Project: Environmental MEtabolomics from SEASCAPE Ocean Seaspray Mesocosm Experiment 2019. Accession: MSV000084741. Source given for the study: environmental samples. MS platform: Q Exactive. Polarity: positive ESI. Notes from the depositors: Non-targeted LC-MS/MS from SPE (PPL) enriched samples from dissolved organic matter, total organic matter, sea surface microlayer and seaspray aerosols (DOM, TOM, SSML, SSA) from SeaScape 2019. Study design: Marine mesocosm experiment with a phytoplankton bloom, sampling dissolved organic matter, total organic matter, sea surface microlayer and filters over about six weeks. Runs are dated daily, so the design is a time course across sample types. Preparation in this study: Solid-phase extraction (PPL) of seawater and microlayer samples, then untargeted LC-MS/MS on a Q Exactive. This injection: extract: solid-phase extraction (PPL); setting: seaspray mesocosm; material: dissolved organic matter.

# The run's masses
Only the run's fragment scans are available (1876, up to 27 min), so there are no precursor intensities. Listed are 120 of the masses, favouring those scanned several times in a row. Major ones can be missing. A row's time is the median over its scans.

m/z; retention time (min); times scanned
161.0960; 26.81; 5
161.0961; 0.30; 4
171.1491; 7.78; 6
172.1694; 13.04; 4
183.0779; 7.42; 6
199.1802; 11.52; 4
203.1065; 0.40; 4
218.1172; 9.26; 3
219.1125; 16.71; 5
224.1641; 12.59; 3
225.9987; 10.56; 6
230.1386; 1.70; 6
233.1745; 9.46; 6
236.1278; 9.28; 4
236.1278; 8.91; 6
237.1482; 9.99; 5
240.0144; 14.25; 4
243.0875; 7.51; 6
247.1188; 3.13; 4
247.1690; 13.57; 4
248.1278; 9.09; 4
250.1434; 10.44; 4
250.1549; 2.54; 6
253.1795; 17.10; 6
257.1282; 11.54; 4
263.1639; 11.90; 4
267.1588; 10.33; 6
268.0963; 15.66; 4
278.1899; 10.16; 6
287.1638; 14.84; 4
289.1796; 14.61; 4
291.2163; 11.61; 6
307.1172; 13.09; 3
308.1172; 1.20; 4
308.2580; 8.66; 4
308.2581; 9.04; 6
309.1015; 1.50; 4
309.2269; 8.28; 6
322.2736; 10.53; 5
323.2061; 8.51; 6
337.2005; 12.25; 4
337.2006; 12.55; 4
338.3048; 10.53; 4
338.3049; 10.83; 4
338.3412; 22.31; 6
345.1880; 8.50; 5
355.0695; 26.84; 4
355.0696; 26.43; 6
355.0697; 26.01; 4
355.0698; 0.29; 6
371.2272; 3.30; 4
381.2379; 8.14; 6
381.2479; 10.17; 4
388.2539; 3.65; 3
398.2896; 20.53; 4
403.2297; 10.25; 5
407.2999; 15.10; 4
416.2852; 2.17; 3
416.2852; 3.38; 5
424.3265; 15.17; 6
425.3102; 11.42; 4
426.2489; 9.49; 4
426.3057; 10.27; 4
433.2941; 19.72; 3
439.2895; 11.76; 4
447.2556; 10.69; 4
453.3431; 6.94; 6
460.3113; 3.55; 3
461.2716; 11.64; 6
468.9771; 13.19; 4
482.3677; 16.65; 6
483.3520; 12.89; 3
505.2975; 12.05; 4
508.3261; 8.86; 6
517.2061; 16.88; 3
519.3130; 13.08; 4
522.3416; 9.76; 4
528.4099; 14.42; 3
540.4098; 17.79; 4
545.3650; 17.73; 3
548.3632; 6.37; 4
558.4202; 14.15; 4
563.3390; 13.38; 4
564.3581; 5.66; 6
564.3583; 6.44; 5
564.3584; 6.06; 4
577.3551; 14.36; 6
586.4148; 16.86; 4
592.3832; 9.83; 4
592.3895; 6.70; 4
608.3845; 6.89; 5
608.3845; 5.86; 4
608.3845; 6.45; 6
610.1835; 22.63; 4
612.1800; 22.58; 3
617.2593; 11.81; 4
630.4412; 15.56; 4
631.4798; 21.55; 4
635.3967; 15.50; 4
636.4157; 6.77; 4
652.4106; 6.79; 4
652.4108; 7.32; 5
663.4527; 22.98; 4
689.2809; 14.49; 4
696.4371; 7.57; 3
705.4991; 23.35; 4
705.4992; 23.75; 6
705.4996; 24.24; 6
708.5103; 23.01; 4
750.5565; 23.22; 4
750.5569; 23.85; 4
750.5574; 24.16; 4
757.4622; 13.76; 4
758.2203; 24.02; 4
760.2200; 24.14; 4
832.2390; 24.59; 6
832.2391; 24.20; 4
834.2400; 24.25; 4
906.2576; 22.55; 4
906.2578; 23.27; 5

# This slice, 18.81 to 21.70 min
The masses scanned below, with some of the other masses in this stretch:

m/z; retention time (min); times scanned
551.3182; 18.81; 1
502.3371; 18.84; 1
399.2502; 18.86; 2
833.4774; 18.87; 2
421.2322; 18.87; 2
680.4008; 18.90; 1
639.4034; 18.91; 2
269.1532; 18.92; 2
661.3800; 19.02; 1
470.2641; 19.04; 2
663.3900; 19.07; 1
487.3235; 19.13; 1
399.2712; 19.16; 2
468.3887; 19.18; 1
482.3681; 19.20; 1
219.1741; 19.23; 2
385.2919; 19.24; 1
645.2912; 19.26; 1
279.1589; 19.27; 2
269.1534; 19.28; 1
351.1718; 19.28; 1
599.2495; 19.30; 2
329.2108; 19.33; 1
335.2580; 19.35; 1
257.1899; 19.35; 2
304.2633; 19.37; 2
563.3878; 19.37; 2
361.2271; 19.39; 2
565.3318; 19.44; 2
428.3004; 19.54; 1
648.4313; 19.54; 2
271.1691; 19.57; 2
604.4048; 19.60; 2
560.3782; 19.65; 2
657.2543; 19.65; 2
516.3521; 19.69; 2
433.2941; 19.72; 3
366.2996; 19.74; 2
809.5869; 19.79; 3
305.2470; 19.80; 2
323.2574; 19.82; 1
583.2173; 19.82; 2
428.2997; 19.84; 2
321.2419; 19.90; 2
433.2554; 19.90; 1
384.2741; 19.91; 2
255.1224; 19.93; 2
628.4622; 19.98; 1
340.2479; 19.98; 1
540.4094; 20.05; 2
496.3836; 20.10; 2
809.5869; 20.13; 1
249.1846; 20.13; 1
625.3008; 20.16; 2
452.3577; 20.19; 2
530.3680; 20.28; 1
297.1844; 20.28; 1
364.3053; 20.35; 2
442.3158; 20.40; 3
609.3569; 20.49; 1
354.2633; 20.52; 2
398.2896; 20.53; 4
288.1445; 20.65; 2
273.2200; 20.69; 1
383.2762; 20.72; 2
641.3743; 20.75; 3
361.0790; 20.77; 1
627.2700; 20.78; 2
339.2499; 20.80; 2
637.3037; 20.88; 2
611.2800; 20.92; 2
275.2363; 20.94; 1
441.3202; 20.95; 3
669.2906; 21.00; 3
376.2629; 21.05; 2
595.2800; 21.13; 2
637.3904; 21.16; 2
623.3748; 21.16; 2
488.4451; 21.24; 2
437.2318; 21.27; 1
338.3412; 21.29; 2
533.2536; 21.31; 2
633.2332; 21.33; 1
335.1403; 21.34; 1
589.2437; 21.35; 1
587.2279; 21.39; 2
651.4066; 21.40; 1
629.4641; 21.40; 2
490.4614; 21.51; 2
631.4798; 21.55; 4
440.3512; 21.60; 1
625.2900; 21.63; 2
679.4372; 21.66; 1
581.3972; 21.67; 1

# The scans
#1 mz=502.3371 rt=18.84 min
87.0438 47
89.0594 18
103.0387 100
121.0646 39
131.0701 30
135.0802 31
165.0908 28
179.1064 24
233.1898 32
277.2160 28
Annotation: Tentatively CC(C)(C)CC(C)(C)c1ccc(OCCOCCOCCOCCOCCOCC(=O)O)cc1 (C26H44O8, [M+NH4]+). Confidence 0.57.
Structure candidates for C26H44O8 [M+NH4]+, most likely first:
  CC(C)(C)CC(C)(C)c1ccc(OCCOCCOCCOCCOCCOCC(=O)O)cc1 (0.57)
  CCCCCCCCc1ccc(OCCOCCOCCOCCOCCOCC(=O)O)cc1 (0.12)
  CCCCCC(C)(C)c1ccc(OCCOCCOCCOCCOCCOCC(=O)O)cc1 (0.03)
  none of these (0.28)
Peaks:
  m/z 87.0438 C4H7O2+
  m/z 89.0594 C4H9O2+
  m/z 103.0387 C4H7O3+
  m/z 121.0646 C8H9O+
  m/z 131.0701 C6H11O3+
  m/z 135.0802 C9H11O+
  m/z 165.0908 C10H13O2+
  m/z 179.1064 C11H15O2+
  m/z 233.1898 C16H25O+
  m/z 277.2160 C18H29O2+

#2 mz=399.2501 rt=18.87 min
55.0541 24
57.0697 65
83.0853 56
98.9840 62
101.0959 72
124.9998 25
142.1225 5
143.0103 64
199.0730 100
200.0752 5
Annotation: [M+H]+ of Tri(butoxyethyl)phosphate (C18H39O7P); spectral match. CCCCOCCOP(=O)(OCCOCCCC)OCCOCCCC No standard was run, so an isomer is possible. Belongs to Organic phosphoric acids and derivatives.
Peaks:
  m/z 55.0541 C4H7+
  m/z 57.0697 C4H9+
  m/z 83.0853 C6H11+
  m/z 98.9840 H4O4P+
  m/z 101.0959 C6H13O+
  m/z 124.9998 C2H6O4P+
  m/z 143.0103 C2H8O5P+
  m/z 199.0730 C6H16O5P+

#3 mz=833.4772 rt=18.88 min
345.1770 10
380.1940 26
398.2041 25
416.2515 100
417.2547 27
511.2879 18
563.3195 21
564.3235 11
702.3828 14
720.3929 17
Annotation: Ion C43H66N6NaO9+, likely [M+Na]+ of C43H66N6O9; structure open. Confidence 0.91.
Peaks:
  m/z 380.1940 C20H27N3NaO3+
  m/z 416.2515 C21H35N3NaO4+
  m/z 564.3235 C27H47N3NaO8+
  m/z 702.3828 C37H53N5NaO7+
  m/z 720.3929 C37H55N5NaO8+

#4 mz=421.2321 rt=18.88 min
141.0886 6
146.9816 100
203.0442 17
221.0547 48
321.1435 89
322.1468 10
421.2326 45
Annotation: Comes out with scan 2, and together they fit one molecule, C18H39O7P, as [M+H]+ there and [M+Na]+ here. That would make the ion C18H39NaO7P+.
Structure candidates for C18H39O7P [M+Na]+, most likely first:
  Tri(butoxyethyl)phosphate, CCCCOCCOP(=O)(OCCOCCCC)OCCOCCCC (0.17)
  none of these (0.83)
Peaks:
  m/z 141.0886 C6H14NaO2+
  m/z 146.9816 C2H5NaO4P+
  m/z 203.0442 C6H13NaO4P+
  m/z 221.0547 C6H15NaO5P+
  m/z 321.1435 C12H27NaO6P+
  m/z 421.2326 C18H39NaO7P+ (precursor)

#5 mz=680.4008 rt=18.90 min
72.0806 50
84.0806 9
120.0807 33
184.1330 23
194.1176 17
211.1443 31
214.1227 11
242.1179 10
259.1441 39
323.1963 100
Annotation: Best ion formula, uncertain: C36H58NO11+. Another ion of the same compound would help confirm this.

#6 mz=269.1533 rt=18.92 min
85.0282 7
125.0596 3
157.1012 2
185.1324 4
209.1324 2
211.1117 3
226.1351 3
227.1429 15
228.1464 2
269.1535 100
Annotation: Composition C18H21O2+; not identified further. Confidence 0.99.
Peaks:
  m/z 85.0282 C4H5O2+
  m/z 125.0596 C7H9O2+
  m/z 157.1012 C12H13+
  m/z 185.1324 C14H17+ (loss of C4H4O2)
  m/z 209.1324 C16H17+ (loss of C2H4O2)
  m/z 211.1117 C15H15O+ (loss of C3H6O)
  m/z 226.1351 C16H18O+•
  m/z 227.1429 C16H19O+ (loss of C2H2O)
  m/z 269.1535 C18H21O2+ (precursor)

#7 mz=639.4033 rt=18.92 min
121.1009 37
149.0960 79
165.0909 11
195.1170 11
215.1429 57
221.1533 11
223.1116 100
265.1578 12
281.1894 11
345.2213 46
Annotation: Best ion formula, uncertain: C42H55O5+. Confidence 0.63.
Peaks:
  m/z 121.1009 C9H13+
  m/z 149.0960 C10H13O+
  m/z 165.0909 C10H13O2+
  m/z 195.1170 C15H15+
  m/z 215.1429 C15H19O+
  m/z 221.1533 C14H21O2+
  m/z 223.1116 C16H15O+
  m/z 265.1578 C19H21O+
  m/z 281.1894 C20H25O+
  m/z 345.2213 C25H29O+

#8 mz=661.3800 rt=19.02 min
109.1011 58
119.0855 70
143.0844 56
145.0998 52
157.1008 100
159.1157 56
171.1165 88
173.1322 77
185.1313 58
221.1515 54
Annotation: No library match. No formula scored well. By mass alone: 173.1322 C13H17+, 171.1165 C13H15+, 157.1008 C12H13+, 119.0855 C9H11+, 109.1011 C8H13+.

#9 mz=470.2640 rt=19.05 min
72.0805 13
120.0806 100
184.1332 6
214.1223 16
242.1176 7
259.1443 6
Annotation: Best ion formula, uncertain: C26H36N3O5+. Confidence 0.69.
Peaks:
  m/z 72.0805 C4H10N+
  m/z 120.0806 C8H10N+
  m/z 184.1332 C10H18NO2+
  m/z 214.1223 C14H16NO+
  m/z 242.1176 C15H16NO2+
  m/z 259.1443 C15H19N2O2+

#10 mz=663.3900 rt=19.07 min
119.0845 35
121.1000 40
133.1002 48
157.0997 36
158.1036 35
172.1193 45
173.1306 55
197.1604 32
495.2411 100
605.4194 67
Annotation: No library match. No formula scored well. By mass alone: 172.1193 C6H14N5O+.

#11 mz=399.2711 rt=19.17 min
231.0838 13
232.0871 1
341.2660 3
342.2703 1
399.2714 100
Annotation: Ion C20H40NaO6+, likely [M+Na]+ of C20H40O6; structure open. Confidence 0.92. Class: Carboxylic acids and derivatives.
Structure candidates for C20H40O6 [M+Na]+, most likely first:
  2-[2-[2-(2-dodecoxyethoxy)ethoxy]ethoxy]acetic acid, CCCCCCCCCCCCOCCOCCOCCOCC(=O)O (0.12)
  none of these (0.88)
Peaks:
  m/z 231.0838 C8H16NaO6+
  m/z 341.2660 C18H38NaO4+ (loss of C2H2O2)
  m/z 399.2714 C20H40NaO6+ (precursor)

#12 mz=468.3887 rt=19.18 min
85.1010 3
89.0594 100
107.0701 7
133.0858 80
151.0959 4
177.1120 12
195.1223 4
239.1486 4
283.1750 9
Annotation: Ion C24H54NO7+, likely [M+NH4]+ of C24H50O7; structure open. Confidence 0.83. Class: Organooxygen compounds.
Structure candidates for C24H50O7 [M+NH4]+, most likely first:
  Hexaethylene glycol monododecyl ether, CCCCCCCCCCCCOCCOCCOCCOCCOCCOCCO (0.38)
  CCCCCCCCCCC(C)OCCOCCOCCOCCOCCOCCO (in silico) (0.05)
  none of these (0.57)
Peaks:
  m/z 107.0701 C4H11O3+
  m/z 283.1750 C12H27O7+

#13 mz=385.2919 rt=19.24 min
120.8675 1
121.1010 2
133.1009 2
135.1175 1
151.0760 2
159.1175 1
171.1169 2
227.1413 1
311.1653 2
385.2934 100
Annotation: Composition C20H42NaO5+; not identified further. Another ion of the same compound would help confirm this.

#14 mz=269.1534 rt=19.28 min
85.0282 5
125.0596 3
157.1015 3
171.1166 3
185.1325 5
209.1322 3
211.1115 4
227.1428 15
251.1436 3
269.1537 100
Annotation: Composition C18H21O2+; not identified further. Confidence 0.99.
Peaks:
  m/z 85.0282 C4H5O2+
  m/z 125.0596 C7H9O2+
  m/z 157.1015 C12H13+
  m/z 171.1166 C13H15+ (loss of C5H6O2)
  m/z 185.1325 C14H17+ (loss of C4H4O2)
  m/z 209.1322 C16H17+ (loss of C2H4O2)
  m/z 211.1115 C15H15O+ (loss of C3H6O)
  m/z 227.1428 C16H19O+ (loss of C2H2O)
  m/z 251.1436 C18H19O+ (loss of H2O)
  m/z 269.1537 C18H21O2+ (precursor)

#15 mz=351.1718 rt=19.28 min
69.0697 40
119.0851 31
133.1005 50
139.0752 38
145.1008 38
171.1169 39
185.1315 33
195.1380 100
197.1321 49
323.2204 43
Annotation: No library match. Candidate ion formulas, none certain: C19H28O4P+, score 0.16. By mass alone: 171.1169 C13H15+, 145.1008 C11H13+, 139.0752 C8H11O2+, 133.1005 C10H13+, 119.0851 C9H11+, 69.0697 C5H9+.

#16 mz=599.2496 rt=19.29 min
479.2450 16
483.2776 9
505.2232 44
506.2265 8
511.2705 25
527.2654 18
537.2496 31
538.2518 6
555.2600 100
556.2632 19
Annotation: Ion C33H35N4O7+, likely [M+H]+ of C33H34N4O7; structure open. Confidence 0.96. Class: Tetrapyrroles and derivatives.
Peaks:
  m/z 505.2232 C31H29N4O3+ (loss of C2H6O4)
  m/z 511.2705 C31H35N4O3+ (loss of C2O4)
  m/z 527.2654 C31H35N4O4+ (loss of C2O3)
  m/z 537.2496 C32H33N4O4+ (loss of CH2O3)
  m/z 555.2600 C32H35N4O5+ (loss of CO2)

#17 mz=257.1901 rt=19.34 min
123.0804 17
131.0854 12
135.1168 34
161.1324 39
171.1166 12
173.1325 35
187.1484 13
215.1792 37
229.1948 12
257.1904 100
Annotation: Composition C18H25O+; not identified further. Confidence 1.00.
Peaks:
  m/z 123.0804 C8H11O+
  m/z 131.0854 C10H11+
  m/z 135.1168 C10H15+
  m/z 161.1324 C12H17+ (loss of C6H8O)
  m/z 171.1166 C13H15+ (loss of C5H10O)
  m/z 173.1325 C13H17+ (loss of C5H8O)
  m/z 187.1484 C14H19+ (loss of C4H6O)
  m/z 215.1792 C16H23+ (loss of C2H2O)
  m/z 229.1948 C17H25+ (loss of CO)
  m/z 257.1904 C18H25O+ (precursor)

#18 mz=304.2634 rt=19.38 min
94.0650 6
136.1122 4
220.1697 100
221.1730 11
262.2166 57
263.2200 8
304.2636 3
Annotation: Ion C20H34NO+, likely [M+H]+ of C20H33NO; structure open. Confidence 0.99.
Structure candidates for C20H33NO [M+H]+, most likely first:
  CCCCCCCC(=O)Nc1c(C(C)C)cccc1C(C)C (in silico) (0.16)
  none of these (0.84)
Peaks:
  m/z 94.0650 C6H8N+
  m/z 136.1122 C9H14N+
  m/z 220.1697 C14H22NO+ (loss of C6H12)
  m/z 262.2166 C17H28NO+ (loss of C3H6)
  m/z 304.2636 C20H34NO+ (precursor)

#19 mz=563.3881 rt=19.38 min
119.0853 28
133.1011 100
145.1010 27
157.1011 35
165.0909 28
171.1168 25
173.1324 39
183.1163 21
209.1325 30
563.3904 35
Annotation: Ion C40H51O2+, likely [M+H]+ of C40H50O2; structure open. Confidence 0.77. Class: Prenol lipids.
Peaks:
  m/z 119.0853 C9H11+
  m/z 133.1011 C10H13+
  m/z 145.1010 C11H13+
  m/z 157.1011 C12H13+
  m/z 165.0909 C10H13O2+
  m/z 171.1168 C13H15+
  m/z 173.1324 C13H17+
  m/z 183.1163 C14H15+
  m/z 209.1325 C16H17+
  m/z 563.3904 C40H51O2+ (precursor)

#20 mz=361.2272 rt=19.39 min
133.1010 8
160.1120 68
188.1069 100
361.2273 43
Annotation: Ion C24H29N2O+, likely [M+H]+ of C24H28N2O; structure open. Confidence 0.96.
Structure candidates for C24H28N2O [M+H]+, most likely first:
  CN1C(=CC2C(=O)C(C)(C)c3ccccc3N2C)C(C)(C)c2ccccc21 (0.26)
  CN1C2=CC3(OC2C(C)(C)c2ccccc21)N(C)c1ccccc1C3(C)C (0.11)
  CN(C)c1ccc(C=C2CCCC(=Cc3ccc(N(C)C)cc3)C2=O)cc1 (0.05)
  none of these (0.58)
Peaks:
  m/z 133.1010 C10H13+
  m/z 160.1120 C11H14N+
  m/z 188.1069 C12H14NO+
  m/z 361.2273 C24H29N2O+ (precursor)

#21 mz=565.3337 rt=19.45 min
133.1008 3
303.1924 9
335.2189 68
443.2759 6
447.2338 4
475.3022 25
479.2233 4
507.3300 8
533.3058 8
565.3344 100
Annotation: Ion C29H50NaO9+, likely [M+Na]+ of C29H50O9; structure open. Confidence 0.93.
Peaks:
  m/z 133.1008 C10H13+
  m/z 303.1924 C17H28NaO3+
  m/z 335.2189 C18H32NaO4+
  m/z 443.2759 C25H40NaO5+
  m/z 447.2338 C23H36NaO7+
  m/z 475.3022 C26H44NaO6+ (loss of C3H6O3)
  m/z 479.2233 C23H36NaO9+ (loss of C6H14)
  m/z 533.3058 C28H46NaO8+ (loss of CH4O)
  m/z 565.3344 C29H50NaO9+ (precursor)

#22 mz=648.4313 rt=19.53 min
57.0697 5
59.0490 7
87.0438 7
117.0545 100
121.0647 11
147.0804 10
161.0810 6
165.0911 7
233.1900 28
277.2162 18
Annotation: Ion C33H62NO11+, likely [M+NH4]+ of C33H58O11; structure open. Confidence 1.00. Class: Benzene and substituted derivatives.
Structure candidates for C33H58O11 [M+NH4]+, most likely first:
  COC(=O)COCCOCCOCCOCCOCCOCCOCCOCCOc1ccc(C(C)(C)CC(C)(C)C)cc1 (in silico) (0.19)
  CCCCCCCCc1ccc(OCCOCCOCCOCCOCCOCCOCCOCCOCC(=O)OC)cc1 (0.04)
  none of these (0.77)
Peaks:
  m/z 57.0697 C4H9+
  m/z 59.0490 C3H7O+
  m/z 87.0438 C4H7O2+
  m/z 117.0545 C5H9O3+
  m/z 121.0647 C8H9O+
  m/z 147.0804 C10H11O+
  m/z 161.0810 C7H13O4+
  m/z 165.0911 C10H13O2+
  m/z 233.1900 C16H25O+
  m/z 277.2162 C18H29O2+

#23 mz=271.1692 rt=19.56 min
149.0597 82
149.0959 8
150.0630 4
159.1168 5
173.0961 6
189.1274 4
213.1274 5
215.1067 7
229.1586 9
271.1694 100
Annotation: Composition C18H23O2+; not identified further. Confidence 0.98.
Peaks:
  m/z 149.0597 C9H9O2+
  m/z 149.0959 C10H13O+
  m/z 159.1168 C12H15+
  m/z 173.0961 C12H13O+ (loss of C6H10O)
  m/z 189.1274 C13H17O+ (loss of C5H6O)
  m/z 213.1274 C15H17O+ (loss of C3H6O)
  m/z 215.1067 C14H15O2+ (loss of C4H8)
  m/z 229.1586 C16H21O+ (loss of C2H2O)
  m/z 271.1694 C18H23O2+ (precursor)

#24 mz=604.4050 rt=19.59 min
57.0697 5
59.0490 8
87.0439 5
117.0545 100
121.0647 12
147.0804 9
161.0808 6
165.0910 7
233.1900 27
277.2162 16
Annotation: Ion C31H58NO10+, likely [M+NH4]+ of C31H54O10; structure open. Confidence 1.00. Class: Benzene and substituted derivatives.
Structure candidates for C31H54O10 [M+NH4]+, most likely first:
  COC(=O)COCCOCCOCCOCCOCCOCCOCCOc1ccc(C(C)(C)CC(C)(C)C)cc1 (in silico) (0.17)
  CCCCCCCCc1ccc(OCCOCCOCCOCCOCCOCCOCCOCC(=O)OC)cc1 (0.10)
  none of these (0.73)
Peaks:
  m/z 57.0697 C4H9+
  m/z 59.0490 C3H7O+
  m/z 87.0439 C4H7O2+
  m/z 117.0545 C5H9O3+
  m/z 121.0647 C8H9O+
  m/z 147.0804 C10H11O+
  m/z 161.0808 C7H13O4+
  m/z 165.0910 C10H13O2+
  m/z 233.1900 C16H25O+
  m/z 277.2162 C18H29O2+

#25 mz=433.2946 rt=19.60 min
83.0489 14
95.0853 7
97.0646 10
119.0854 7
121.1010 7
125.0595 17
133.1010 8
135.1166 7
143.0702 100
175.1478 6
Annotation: Composition C26H41O5+; not identified further. Confidence 1.00.
Peaks:
  m/z 83.0489 C5H7O+
  m/z 95.0853 C7H11+
  m/z 97.0646 C6H9O+
  m/z 119.0854 C9H11+
  m/z 121.1010 C9H13+
  m/z 125.0595 C7H9O2+
  m/z 133.1010 C10H13+
  m/z 135.1166 C10H15+
  m/z 143.0702 C7H11O3+
  m/z 175.1478 C13H19+

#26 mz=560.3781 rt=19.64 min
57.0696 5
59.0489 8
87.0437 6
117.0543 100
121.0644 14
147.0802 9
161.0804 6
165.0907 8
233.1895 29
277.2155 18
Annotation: Ion C29H54NO9+, likely [M+NH4]+ of C29H50O9; structure open. Confidence 0.99. Class: Benzene and substituted derivatives.
Structure candidates for C29H50O9 [M+NH4]+, most likely first:
  COC(=O)COCCOCCOCCOCCOCCOCCOc1ccc(C(C)(C)CC(C)(C)C)cc1 (in silico) (0.22)
  CCCCCCCCc1ccc(OCCOCCOCCOCCOCCOCCOCC(=O)OC)cc1 (0.04)
  none of these (0.74)
Peaks:
  m/z 57.0696 C4H9+
  m/z 59.0489 C3H7O+
  m/z 87.0437 C4H7O2+
  m/z 117.0543 C5H9O3+
  m/z 121.0644 C8H9O+
  m/z 147.0802 C10H11O+
  m/z 161.0804 C7H13O4+
  m/z 165.0907 C10H13O2+
  m/z 233.1895 C16H25O+
  m/z 277.2155 C18H29O2+

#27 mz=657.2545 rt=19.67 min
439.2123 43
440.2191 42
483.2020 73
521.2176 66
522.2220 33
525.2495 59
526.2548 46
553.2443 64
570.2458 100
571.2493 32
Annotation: Ion C35H37N4O9+, likely [M+H]+ of C35H36N4O9; structure open. Confidence 0.96.
Peaks:
  m/z 525.2495 C31H33N4O4+
  m/z 553.2443 C32H33N4O5+

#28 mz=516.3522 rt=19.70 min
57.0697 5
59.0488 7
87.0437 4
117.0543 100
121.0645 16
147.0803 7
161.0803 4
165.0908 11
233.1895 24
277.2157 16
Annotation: Ion C27H50NO8+, likely [M+NH4]+ of C27H46O8; structure open. Confidence 0.99. Class: Benzene and substituted derivatives.
Structure candidates for C27H46O8 [M+NH4]+, most likely first:
  COC(=O)COCCOCCOCCOCCOCCOc1ccc(C(C)(C)CC(C)(C)C)cc1 (in silico) (0.23)
  none of these (0.77)
Peaks:
  m/z 57.0697 C4H9+
  m/z 59.0488 C3H7O+
  m/z 87.0437 C4H7O2+
  m/z 117.0543 C5H9O3+
  m/z 121.0645 C8H9O+
  m/z 147.0803 C10H11O+
  m/z 161.0803 C7H13O4+
  m/z 165.0908 C10H13O2+
  m/z 233.1895 C16H25O+
  m/z 277.2157 C18H29O2+

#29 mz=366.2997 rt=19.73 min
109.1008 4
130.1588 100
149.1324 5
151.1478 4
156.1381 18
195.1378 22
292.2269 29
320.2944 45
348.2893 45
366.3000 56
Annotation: Ion C22H40NO3+, likely [M+H]+ of C22H39NO3; structure open. Confidence 0.91.
Peaks:
  m/z 130.1588 C8H20N+
  m/z 149.1324 C11H17+
  m/z 151.1478 C11H19+
  m/z 156.1381 C9H18NO+
  m/z 195.1378 C12H19O2+
  m/z 292.2269 C18H30NO2+ (loss of C4H10O)
  m/z 320.2944 C21H38NO+ (loss of CH2O2)
  m/z 348.2893 C22H38NO2+ (loss of H2O)
  m/z 366.3000 C22H40NO3+ (precursor)

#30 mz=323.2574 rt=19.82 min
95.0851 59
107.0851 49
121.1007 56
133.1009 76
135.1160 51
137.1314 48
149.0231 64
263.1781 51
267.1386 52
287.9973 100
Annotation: Best ion formula, uncertain: C20H35O3+.

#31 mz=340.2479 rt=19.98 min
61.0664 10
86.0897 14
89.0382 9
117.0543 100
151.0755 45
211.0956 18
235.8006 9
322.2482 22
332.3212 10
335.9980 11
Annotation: Best ion formula, uncertain: C19H34NO4+. This scan alone may not settle the call. Confidence 0.85.
Peaks:
  m/z 89.0382 C7H5+
  m/z 117.0543 C5H9O3+
  m/z 151.0755 C9H11O2+
  m/z 211.0956 C11H15O4+

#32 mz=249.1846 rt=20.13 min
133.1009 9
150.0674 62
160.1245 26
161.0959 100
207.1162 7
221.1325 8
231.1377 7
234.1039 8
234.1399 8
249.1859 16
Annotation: Ion C16H25O2+, likely [M+H]+ of C16H24O2; structure open. Confidence 0.80.
Peaks:
  m/z 133.1009 C10H13+
  m/z 150.0674 C9H10O2+•
  m/z 160.1245 C12H16+•
  m/z 161.0959 C11H13O+ (loss of C5H12O)
  m/z 249.1859 C16H25O2+ (precursor)

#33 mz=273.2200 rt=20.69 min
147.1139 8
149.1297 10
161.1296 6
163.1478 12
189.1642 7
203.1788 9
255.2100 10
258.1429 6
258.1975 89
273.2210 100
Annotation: Best ion formula, uncertain: C19H29O+. Confidence 0.81.
Peaks:
  m/z 163.1478 C12H19+
  m/z 189.1642 C14H21+ (loss of C5H8O)
  m/z 203.1788 C15H23+ (loss of C4H6O)
  m/z 255.2100 C19H27+ (loss of H2O)
  m/z 258.1975 C18H26O+•
  m/z 273.2210 C19H29O+ (precursor)

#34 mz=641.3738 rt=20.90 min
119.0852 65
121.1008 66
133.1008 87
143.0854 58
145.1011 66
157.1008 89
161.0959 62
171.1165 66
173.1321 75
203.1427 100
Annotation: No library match. Candidate ion formulas, none certain: C30H57O14+, score 0.87. The first would be C30H56O14 as [M+H]+. If C30H57O14+: fragments: 203.1427 C14H19O+, 173.1321 C13H17+, 171.1165 C13H15+, 161.0959 C11H13O+, 157.1008 C12H13+, 145.1011 C11H13+, 143.0854 C11H11+, 133.1008 C10H13+, 121.1008 C9H13+, 119.0852 C9H11+.

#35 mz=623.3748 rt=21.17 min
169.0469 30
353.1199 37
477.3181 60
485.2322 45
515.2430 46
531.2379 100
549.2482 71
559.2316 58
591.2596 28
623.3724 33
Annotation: Composition C32H56NaO10+; not identified further. This scan alone may not settle the call. Much of the strong signal is not assigned to this ion.

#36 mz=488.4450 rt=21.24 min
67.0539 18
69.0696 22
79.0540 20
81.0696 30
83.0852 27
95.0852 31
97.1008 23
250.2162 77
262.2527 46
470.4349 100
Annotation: Composition C32H58NO2+; not identified further. Confidence 0.93.
Peaks:
  m/z 67.0539 C5H7+
  m/z 69.0696 C5H9+
  m/z 79.0540 C6H7+
  m/z 81.0696 C6H9+
  m/z 83.0852 C6H11+
  m/z 95.0852 C7H11+
  m/z 97.1008 C7H13+
  m/z 250.2162 C16H28NO+
  m/z 262.2527 C18H32N+
  m/z 470.4349 C32H56NO+ (loss of H2O)

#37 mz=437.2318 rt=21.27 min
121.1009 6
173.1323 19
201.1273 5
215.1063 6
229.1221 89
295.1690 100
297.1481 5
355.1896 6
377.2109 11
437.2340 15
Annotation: Best ion formula, uncertain: C27H33O5+. Confidence 0.58.
Peaks:
  m/z 121.1009 C9H13+
  m/z 173.1323 C13H17+
  m/z 201.1273 C14H17O+
  m/z 215.1063 C14H15O2+
  m/z 229.1221 C15H17O2+
  m/z 295.1690 C20H23O2+
  m/z 297.1481 C19H21O3+
  m/z 355.1896 C22H27O4+ (loss of C5H6O)
  m/z 377.2109 C25H29O3+ (loss of C2H4O2)
  m/z 437.2340 C27H33O5+ (precursor)

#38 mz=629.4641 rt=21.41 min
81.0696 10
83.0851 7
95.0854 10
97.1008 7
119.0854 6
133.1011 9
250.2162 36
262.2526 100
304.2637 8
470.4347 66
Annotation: Ion C34H66N2O6P+, likely [M+H]+ of C34H65N2O6P; structure open. Confidence 0.98.
Peaks:
  m/z 81.0696 C6H9+
  m/z 83.0851 C6H11+
  m/z 95.0854 C7H11+
  m/z 97.1008 C7H13+
  m/z 119.0854 C9H11+
  m/z 133.1011 C10H13+
  m/z 250.2162 C16H28NO+
  m/z 262.2526 C18H32N+
  m/z 304.2637 C20H34NO+
  m/z 470.4347 C32H56NO+

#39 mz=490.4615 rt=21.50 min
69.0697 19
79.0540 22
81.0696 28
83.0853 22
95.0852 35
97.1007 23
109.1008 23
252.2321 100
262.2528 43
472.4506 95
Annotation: Composition C32H60NO2+; not identified further. Confidence 0.99.
Peaks:
  m/z 69.0697 C5H9+
  m/z 79.0540 C6H7+
  m/z 81.0696 C6H9+
  m/z 83.0853 C6H11+
  m/z 95.0852 C7H11+
  m/z 97.1007 C7H13+
  m/z 109.1008 C8H13+
  m/z 252.2321 C16H30NO+
  m/z 262.2528 C18H32N+
  m/z 472.4506 C32H58NO+ (loss of H2O)

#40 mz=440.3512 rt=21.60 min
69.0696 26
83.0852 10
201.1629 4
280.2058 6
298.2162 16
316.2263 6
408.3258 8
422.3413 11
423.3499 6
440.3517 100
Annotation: Composition C29H46NO2+; not identified further. Confidence 0.93.
Peaks:
  m/z 69.0696 C5H9+
  m/z 83.0852 C6H11+
  m/z 201.1629 C15H21+
  m/z 280.2058 C20H26N+
  m/z 298.2162 C20H28NO+
  m/z 316.2263 C20H30NO2+
  m/z 408.3258 C28H42NO+ (loss of CH4O)
  m/z 422.3413 C29H44NO+ (loss of H2O)
  m/z 423.3499 C29H45NO+•
  m/z 440.3517 C29H46NO2+ (precursor)

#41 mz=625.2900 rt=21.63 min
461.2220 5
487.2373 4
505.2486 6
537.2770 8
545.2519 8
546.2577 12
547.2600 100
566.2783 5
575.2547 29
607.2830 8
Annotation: Formula only (level 4): C27H38F2N8O7, [M+H]+.
Peaks:
  m/z 461.2220 C21H27F2N8O2+
  m/z 537.2770 C23H37N8O7+ (loss of C4H2F2)
  m/z 546.2577 C26H35FN6O6+•
  m/z 547.2600 C24H35N8O7+ (loss of C3H4F2)
  m/z 575.2547 C26H33F2N8O5+

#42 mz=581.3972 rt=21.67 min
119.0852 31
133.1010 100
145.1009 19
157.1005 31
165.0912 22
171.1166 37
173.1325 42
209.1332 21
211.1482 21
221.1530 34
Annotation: Ion C40H53O3+, likely [M+H]+ of C40H52O3; structure open. Confidence 0.77. Class: Prenol lipids.
Peaks:
  m/z 119.0852 C9H11+
  m/z 133.1010 C10H13+
  m/z 145.1009 C11H13+
  m/z 157.1005 C12H13+
  m/z 165.0912 C10H13O2+
  m/z 171.1166 C13H15+
  m/z 173.1325 C13H17+
  m/z 211.1482 C16H19+
  m/z 221.1530 C14H21O2+

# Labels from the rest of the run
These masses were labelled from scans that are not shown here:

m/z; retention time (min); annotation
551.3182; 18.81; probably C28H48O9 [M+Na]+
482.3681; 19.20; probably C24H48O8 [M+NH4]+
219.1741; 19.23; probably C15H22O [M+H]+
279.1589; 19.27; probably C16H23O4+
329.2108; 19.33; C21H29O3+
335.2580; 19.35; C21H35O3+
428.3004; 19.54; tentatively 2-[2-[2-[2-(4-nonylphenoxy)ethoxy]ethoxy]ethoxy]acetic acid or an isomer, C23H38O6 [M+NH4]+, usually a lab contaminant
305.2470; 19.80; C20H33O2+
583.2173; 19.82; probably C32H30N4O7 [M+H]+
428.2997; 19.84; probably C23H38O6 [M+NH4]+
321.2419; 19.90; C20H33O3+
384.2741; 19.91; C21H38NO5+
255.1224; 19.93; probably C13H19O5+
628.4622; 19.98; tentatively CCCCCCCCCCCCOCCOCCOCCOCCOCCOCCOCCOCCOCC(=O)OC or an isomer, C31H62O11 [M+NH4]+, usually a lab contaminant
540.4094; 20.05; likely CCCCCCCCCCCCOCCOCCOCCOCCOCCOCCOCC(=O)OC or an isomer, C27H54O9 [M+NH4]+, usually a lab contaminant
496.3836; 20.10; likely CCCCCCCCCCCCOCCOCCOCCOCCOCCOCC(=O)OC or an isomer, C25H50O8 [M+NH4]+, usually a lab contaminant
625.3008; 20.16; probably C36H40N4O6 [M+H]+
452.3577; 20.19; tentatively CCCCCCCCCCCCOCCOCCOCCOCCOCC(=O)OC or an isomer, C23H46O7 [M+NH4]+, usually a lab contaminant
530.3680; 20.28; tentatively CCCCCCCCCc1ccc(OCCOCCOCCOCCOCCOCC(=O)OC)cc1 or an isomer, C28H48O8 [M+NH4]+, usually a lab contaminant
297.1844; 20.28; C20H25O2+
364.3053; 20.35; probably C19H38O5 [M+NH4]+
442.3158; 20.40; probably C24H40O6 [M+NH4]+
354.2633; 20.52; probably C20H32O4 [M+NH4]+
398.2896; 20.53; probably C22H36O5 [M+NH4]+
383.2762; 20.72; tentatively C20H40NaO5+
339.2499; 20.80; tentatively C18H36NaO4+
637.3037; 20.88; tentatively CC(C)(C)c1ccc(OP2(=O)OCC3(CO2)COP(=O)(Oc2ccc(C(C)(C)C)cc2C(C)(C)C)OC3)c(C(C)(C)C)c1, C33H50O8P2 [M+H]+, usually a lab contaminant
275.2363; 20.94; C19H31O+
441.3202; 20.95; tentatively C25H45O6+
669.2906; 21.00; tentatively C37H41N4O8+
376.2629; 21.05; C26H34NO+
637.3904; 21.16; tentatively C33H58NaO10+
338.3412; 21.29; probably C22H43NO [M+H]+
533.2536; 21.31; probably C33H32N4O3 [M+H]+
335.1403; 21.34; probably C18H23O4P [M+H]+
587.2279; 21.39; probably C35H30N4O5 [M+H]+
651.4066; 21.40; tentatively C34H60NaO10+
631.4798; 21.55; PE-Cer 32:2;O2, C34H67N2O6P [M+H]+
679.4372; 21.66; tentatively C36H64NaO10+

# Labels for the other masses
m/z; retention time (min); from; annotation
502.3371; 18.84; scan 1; tentatively CC(C)(C)CC(C)(C)c1ccc(OCCOCCOCCOCCOCCOCC(=O)O)cc1, C26H44O8 [M+NH4]+, usually a lab contaminant
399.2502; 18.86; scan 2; putatively Tri(butoxyethyl)phosphate, C18H39O7P [M+H]+, usually a lab contaminant
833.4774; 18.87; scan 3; probably C43H66N6O9 [M+Na]+
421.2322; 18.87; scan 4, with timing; probably [M+Na]+ of the molecule that gives 399.2502 (putatively Tri(butoxyethyl)phosphate), usually a lab contaminant
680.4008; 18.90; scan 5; tentatively C36H58NO11+
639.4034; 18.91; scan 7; tentatively C42H55O5+
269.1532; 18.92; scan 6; C18H21O2+
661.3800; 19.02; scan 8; not assigned
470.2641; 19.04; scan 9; tentatively C26H36N3O5+
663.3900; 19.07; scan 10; not assigned
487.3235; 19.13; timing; probably [M+Na]+ of the molecule that gives 482.3681 (C24H48O8)
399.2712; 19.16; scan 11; probably C20H40O6 [M+Na]+
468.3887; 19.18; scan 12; probably C24H50O7 [M+NH4]+
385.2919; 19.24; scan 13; probably C20H42NaO5+
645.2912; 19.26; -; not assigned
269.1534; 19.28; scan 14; C18H21O2+
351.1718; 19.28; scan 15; not assigned
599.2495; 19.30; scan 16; probably C33H34N4O7 [M+H]+
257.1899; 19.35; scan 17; C18H25O+
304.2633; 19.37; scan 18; probably C20H33NO [M+H]+
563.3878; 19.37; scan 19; probably C40H50O2 [M+H]+
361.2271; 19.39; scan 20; probably C24H28N2O [M+H]+
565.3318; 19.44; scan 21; probably C29H50O9 [M+Na]+
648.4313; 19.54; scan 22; probably C33H58O11 [M+NH4]+, in a PEG-type series, so probably a contaminant
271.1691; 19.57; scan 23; C18H23O2+
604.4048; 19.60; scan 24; probably C31H54O10 [M+NH4]+, in a PEG-type series, so probably a contaminant
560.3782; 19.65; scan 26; probably C29H50O9 [M+NH4]+, in a PEG-type series, so probably a contaminant
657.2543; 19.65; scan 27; probably C35H36N4O9 [M+H]+
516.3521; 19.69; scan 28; probably C27H46O8 [M+NH4]+, in a PEG-type series, so probably a contaminant
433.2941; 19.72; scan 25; C26H41O5+
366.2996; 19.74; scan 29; probably C22H39NO3 [M+H]+
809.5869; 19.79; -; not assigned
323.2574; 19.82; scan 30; tentatively C20H35O3+
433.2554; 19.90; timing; probably [M+Na]+ of the molecule that gives 428.2997 (C23H38O6)
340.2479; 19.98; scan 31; tentatively C19H34NO4+
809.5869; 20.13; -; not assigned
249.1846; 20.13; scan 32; probably C16H24O2 [M+H]+
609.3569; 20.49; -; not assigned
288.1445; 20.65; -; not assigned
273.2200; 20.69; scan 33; tentatively C19H29O+
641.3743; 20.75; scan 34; not assigned
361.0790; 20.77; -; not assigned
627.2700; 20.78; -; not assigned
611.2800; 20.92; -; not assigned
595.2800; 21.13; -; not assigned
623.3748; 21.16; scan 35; probably C32H56NaO10+ (the spectrum may be mixed)
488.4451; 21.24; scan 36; C32H58NO2+
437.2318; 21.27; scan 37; tentatively C27H33O5+
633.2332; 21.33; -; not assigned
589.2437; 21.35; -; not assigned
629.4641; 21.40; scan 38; probably C34H65N2O6P [M+H]+
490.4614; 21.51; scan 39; C32H60NO2+
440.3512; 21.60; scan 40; C29H46NO2+
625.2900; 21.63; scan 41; probably C27H38F2N8O7 [M+H]+
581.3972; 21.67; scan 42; probably C40H52O3 [M+H]+

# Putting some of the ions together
- At 18.86 min, 2 masses probably come from one molecule, putatively Tri(butoxyethyl)phosphate (C18H39O7P), usually a lab contaminant: 399.2502 [M+H]+ and 421.2322 [M+Na]+.
- At 19.20 min, 2 masses probably come from one molecule, C24H48O8: 482.3681 [M+NH4]+ and 487.3235 [M+Na]+.
- At 19.84 min, 2 masses probably come from one molecule, C23H38O6: 428.2997 [M+NH4]+ and 433.2554 [M+Na]+.